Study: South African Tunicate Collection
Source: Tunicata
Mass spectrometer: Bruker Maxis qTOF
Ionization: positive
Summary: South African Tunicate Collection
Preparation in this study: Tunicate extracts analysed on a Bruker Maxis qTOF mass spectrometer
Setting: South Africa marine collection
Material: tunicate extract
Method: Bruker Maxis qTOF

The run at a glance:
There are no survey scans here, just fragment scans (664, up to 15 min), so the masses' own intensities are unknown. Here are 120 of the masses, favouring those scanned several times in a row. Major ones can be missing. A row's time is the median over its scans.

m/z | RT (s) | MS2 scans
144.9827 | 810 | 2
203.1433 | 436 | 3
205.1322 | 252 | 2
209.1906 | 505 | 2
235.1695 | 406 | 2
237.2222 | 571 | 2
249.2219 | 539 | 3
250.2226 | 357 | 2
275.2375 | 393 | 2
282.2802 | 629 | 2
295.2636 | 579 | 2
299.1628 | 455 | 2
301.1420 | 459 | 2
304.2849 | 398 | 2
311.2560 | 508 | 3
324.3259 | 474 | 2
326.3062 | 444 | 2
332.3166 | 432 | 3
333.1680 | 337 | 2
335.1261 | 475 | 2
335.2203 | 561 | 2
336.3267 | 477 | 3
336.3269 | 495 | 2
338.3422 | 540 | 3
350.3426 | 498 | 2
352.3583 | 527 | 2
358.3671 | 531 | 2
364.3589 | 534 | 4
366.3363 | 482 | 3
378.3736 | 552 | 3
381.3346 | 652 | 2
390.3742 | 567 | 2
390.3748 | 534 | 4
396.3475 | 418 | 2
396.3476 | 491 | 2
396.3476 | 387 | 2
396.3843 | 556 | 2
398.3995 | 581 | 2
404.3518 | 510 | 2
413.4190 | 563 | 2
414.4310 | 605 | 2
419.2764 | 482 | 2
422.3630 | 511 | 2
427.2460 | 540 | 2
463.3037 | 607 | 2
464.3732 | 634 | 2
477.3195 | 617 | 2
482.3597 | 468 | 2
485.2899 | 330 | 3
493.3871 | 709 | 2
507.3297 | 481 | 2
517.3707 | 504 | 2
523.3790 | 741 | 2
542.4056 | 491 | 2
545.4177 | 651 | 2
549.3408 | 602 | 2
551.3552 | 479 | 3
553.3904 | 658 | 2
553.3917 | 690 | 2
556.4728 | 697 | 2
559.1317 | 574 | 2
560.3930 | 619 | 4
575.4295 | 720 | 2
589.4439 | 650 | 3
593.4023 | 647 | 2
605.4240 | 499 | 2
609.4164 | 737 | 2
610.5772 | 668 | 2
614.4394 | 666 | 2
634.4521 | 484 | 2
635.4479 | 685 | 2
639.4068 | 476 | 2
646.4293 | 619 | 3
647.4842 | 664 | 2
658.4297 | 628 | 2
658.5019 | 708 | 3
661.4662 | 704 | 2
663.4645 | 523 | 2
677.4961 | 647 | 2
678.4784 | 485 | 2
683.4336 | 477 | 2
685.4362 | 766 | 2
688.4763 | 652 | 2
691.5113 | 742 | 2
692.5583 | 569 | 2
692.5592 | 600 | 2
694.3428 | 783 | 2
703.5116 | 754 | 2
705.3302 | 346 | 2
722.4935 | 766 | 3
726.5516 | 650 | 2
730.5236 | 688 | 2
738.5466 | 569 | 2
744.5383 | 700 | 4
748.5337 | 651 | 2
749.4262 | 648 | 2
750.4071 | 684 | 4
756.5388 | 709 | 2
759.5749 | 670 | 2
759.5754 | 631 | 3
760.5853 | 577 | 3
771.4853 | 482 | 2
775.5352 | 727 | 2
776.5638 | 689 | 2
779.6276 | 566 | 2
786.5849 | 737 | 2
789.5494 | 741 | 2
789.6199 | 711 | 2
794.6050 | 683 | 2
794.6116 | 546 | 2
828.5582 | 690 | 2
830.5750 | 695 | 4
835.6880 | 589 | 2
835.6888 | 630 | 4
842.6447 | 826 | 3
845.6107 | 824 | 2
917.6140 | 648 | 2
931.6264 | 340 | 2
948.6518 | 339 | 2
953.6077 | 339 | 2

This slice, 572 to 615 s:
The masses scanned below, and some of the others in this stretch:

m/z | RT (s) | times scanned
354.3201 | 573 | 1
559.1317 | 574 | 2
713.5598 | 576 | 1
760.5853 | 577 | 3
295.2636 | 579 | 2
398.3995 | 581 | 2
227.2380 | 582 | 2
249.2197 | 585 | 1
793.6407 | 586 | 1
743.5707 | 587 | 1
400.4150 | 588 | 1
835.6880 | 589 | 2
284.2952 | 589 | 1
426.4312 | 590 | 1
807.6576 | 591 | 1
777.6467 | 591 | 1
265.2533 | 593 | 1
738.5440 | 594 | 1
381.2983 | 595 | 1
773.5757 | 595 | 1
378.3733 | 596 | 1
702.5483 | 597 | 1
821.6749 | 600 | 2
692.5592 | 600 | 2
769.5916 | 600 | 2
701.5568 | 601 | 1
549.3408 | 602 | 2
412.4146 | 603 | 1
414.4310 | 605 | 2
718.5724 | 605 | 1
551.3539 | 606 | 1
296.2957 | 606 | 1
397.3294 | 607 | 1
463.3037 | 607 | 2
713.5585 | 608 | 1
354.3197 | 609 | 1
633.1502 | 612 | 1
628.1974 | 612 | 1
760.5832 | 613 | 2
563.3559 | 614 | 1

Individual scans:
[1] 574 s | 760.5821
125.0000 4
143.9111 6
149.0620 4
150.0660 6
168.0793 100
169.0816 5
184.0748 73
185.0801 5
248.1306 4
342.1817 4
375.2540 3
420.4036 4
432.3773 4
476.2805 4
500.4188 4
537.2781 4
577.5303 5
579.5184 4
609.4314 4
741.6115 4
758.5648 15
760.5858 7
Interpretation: PC 34:1, C42H82NO8P, [M+H]+; phosphatidylcholine by its class-specific fragments.
Assigned peaks:
168.0793 C5H15NO3P+
342.1817 C17H29NO4P+
476.2805 C23H43NO7P+
577.5303 C34H74O4P+ loss of C8H9NO4
579.5184 C40H67O2+
760.5858 C42H83NO8P+ precursor

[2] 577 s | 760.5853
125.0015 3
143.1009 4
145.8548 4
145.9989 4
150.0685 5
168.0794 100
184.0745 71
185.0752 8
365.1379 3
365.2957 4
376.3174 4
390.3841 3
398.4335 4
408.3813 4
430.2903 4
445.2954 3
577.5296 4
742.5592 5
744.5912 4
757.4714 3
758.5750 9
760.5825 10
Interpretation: Lipid: PC 34:1 (C42H82NO8P, [M+H]+).
Assigned peaks:
168.0794 C5H15NO3P+
398.4335 C26H56NO+
430.2903 C19H45NO7P+
577.5296 C34H74O4P+ loss of C8H9NO4
760.5825 C42H83NO8P+ precursor

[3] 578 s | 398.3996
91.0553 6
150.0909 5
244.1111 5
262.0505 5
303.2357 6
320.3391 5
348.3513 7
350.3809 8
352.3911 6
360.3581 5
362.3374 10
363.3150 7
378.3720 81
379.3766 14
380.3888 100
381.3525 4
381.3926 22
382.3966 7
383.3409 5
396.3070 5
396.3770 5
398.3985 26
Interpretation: Ion C25H52NO2+, likely [M+H]+ of C25H51NO2; structure open.

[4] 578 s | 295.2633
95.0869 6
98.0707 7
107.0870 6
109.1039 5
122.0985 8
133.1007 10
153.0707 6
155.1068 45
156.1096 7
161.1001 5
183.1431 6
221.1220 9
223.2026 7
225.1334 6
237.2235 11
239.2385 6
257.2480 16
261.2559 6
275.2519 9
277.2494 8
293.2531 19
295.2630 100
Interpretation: Best ion formula, uncertain: C19H35O2+. This scan alone may not settle the call.

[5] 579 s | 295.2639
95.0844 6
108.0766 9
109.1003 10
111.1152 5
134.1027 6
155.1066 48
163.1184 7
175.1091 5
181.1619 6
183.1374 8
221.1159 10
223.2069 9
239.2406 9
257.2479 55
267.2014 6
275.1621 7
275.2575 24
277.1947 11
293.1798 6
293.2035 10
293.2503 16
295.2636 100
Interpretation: Best ion formula, uncertain: C19H35O2+.

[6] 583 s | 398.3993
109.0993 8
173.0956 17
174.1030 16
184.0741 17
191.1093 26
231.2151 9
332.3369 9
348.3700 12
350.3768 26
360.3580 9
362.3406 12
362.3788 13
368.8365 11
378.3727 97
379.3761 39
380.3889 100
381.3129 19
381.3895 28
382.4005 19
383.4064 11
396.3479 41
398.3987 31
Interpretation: The ion is C25H52NO2+.

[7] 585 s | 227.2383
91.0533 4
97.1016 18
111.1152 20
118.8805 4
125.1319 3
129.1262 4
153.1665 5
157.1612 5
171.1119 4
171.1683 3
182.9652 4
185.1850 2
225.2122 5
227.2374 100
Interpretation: The ion is C15H31O+. This scan alone may not settle the call.

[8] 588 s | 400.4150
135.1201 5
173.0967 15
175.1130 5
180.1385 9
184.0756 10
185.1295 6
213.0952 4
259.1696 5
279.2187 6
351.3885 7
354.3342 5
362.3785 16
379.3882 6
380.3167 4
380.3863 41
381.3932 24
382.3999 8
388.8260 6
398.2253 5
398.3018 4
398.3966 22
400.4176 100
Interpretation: Best ion formula, uncertain: C25H54NO2+.

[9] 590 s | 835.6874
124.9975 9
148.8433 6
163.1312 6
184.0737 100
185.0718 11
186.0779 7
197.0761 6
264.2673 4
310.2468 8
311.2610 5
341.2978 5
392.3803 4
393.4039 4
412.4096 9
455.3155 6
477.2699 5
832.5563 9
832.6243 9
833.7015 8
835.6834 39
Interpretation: Best ion formula, uncertain: C46H96N2O8P+. (p = 0.79).
Assigned peaks:
124.9975 C4HN2O3+
184.0737 C5H15NO4P+
264.2673 C18H34N+
835.6834 C46H96N2O8P+ precursor

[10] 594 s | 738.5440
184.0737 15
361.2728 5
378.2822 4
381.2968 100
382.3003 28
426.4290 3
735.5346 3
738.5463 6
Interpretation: Best ion formula, uncertain: C42H77NO7P+.

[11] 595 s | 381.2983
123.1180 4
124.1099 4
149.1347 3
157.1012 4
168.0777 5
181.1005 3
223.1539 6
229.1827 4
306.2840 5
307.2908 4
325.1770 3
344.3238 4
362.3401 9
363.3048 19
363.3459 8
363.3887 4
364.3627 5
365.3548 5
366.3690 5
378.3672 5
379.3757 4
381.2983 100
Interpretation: By mass alone: 157.1012 C12H13+, 123.1180 C9H15+.

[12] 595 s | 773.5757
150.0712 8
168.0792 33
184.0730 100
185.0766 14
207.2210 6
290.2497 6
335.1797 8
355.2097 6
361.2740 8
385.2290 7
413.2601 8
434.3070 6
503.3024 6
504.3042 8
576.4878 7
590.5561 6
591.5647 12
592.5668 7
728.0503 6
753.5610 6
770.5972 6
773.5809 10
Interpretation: A weak lead: PC 34:3, C42H78NO8P, [M+NH4]+. This scan alone may not settle the call. (p = 0.55).
Assigned peaks:
168.0792 C5H15NO3P+
184.0730 C5H15NO4P+
290.2497 C19H32NO+
361.2740 C23H37O3+
434.3070 C22H45NO5P+
592.5668 C38H74NO3+ loss of C4H8NO5P
773.5809 C42H82N2O8P+ precursor

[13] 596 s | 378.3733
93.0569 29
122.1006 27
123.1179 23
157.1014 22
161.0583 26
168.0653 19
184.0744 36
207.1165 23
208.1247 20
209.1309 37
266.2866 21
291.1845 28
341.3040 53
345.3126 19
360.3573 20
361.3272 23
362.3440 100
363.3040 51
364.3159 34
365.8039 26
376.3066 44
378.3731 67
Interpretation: By mass alone: 157.1014 C12H13+, 123.1179 C9H15+.

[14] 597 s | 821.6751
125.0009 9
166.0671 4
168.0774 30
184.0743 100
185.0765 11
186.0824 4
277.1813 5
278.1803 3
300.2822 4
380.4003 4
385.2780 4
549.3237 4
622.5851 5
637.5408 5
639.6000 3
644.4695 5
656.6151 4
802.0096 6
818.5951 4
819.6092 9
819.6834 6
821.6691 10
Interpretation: Best ion formula, uncertain: C45H94N2O8P+. (p = 0.62).
Assigned peaks:
125.0009 C2H6O4P+
168.0774 C5H15NO3P+
184.0743 C5H15NO4P+
821.6691 C45H94N2O8P+ precursor

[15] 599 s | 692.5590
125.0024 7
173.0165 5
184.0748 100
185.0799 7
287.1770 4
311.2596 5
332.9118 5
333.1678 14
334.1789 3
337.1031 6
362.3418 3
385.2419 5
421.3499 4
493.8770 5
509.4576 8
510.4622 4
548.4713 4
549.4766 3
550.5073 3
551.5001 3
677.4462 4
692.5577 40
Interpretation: [M+H]+ of PC O-30:0, C38H78NO7P (rule-based lipid annotation).
Assigned peaks:
287.1770 C15H28O3P+
311.2596 C19H35O3+
509.4576 C32H61O4+
692.5577 C38H79NO7P+ precursor

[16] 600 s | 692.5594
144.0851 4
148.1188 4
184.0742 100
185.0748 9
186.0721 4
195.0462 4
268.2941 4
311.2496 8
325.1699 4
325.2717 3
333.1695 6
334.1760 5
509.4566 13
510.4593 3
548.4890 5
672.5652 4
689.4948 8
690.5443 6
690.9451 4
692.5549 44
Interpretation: [M+H]+ of PC O-30:0, C38H78NO7P (rule-based lipid annotation).
Assigned peaks:
184.0742 C5H15NO4P+
334.1760 C15H29NO5P+
509.4566 C32H61O4+
692.5549 C38H79NO7P+ precursor

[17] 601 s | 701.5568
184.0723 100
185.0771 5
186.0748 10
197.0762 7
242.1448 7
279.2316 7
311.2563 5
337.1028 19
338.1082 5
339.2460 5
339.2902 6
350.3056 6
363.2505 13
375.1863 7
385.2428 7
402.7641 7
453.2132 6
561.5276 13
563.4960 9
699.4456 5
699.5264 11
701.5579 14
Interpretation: sphingomyelin; SM 34:2;O2; C39H77N2O6P; [M+H]+.
Assigned peaks:
184.0723 C5H15NO4P+
279.2316 C18H31O2+
311.2563 C19H35O3+
350.3056 C22H40NO2+
701.5579 C39H78N2O6P+ precursor

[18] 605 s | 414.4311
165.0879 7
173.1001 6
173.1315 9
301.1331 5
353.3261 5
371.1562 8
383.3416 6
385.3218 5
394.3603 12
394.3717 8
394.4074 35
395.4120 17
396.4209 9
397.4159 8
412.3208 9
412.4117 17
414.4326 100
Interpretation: Best ion formula, uncertain: C26H56NO2+.

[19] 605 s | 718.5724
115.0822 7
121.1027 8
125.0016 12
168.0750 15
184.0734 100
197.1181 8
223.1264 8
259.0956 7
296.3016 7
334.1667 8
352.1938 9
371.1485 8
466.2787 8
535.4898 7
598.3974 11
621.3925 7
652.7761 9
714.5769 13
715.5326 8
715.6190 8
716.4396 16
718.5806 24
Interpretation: Best ion formula, uncertain: C40H81NO7P+. (p = 0.81).
Assigned peaks:
121.1027 C9H13+
184.0734 C5H15NO4P+
197.1181 C11H17O3+
718.5806 C40H81NO7P+ precursor

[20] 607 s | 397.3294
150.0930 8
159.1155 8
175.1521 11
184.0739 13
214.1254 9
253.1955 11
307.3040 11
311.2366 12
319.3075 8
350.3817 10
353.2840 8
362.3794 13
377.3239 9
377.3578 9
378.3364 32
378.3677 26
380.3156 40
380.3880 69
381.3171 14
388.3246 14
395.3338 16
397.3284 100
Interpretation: Mass differences fit HF to 377.3239. By mass alone: 150.0930 C9H12NO+.

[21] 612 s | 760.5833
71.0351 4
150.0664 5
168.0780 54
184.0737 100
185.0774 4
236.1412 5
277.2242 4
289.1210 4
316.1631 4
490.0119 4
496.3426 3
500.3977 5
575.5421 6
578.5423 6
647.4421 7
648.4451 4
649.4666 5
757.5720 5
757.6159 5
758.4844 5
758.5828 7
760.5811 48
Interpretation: Fragments are those of a phosphatidylcholine. Mass fits PC 34:1, C42H82NO8P, as [M+H]+.
Assigned peaks:
168.0780 C5H15NO3P+
184.0737 C5H15NO4P+
236.1412 C10H23NO3P+
575.5421 C38H71O3+ loss of C4H12NO5P
760.5811 C42H83NO8P+ precursor

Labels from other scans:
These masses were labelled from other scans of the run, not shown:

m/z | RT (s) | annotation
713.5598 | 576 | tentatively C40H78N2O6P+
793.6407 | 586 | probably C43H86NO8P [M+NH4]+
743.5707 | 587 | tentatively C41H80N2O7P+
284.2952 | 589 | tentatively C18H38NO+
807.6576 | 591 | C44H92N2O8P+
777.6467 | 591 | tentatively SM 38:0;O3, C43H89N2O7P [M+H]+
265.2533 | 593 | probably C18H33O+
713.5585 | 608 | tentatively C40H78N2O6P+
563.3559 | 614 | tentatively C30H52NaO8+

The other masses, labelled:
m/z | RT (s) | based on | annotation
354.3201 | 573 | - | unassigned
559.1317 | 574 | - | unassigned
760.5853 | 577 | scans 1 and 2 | PC 34:1, C42H82NO8P [M+H]+
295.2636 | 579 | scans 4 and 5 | tentatively C19H35O2+
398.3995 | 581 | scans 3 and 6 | probably C25H51NO2 [M+H]+
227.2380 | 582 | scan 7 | probably C15H31O+
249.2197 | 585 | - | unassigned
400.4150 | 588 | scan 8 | tentatively C25H54NO2+
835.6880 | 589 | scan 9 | tentatively C46H96N2O8P+
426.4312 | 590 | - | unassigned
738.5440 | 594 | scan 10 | tentatively C42H77NO7P+
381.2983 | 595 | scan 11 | unassigned
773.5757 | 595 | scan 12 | tentatively PC 34:3, C42H78NO8P [M+NH4]+
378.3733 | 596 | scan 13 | unassigned
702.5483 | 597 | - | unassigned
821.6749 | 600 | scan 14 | tentatively C45H94N2O8P+
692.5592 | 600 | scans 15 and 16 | PC O-30:0, C38H78NO7P [M+H]+
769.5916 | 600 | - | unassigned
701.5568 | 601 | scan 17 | SM 34:2;O2, C39H77N2O6P [M+H]+
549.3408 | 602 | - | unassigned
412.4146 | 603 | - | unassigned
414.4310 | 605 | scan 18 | tentatively C26H56NO2+
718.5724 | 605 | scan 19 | tentatively C40H81NO7P+
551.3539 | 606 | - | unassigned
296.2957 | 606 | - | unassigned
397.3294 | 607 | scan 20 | unassigned
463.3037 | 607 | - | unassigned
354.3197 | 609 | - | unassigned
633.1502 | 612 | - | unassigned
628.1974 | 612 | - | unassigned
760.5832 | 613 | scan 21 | PC 34:1, C42H82NO8P [M+H]+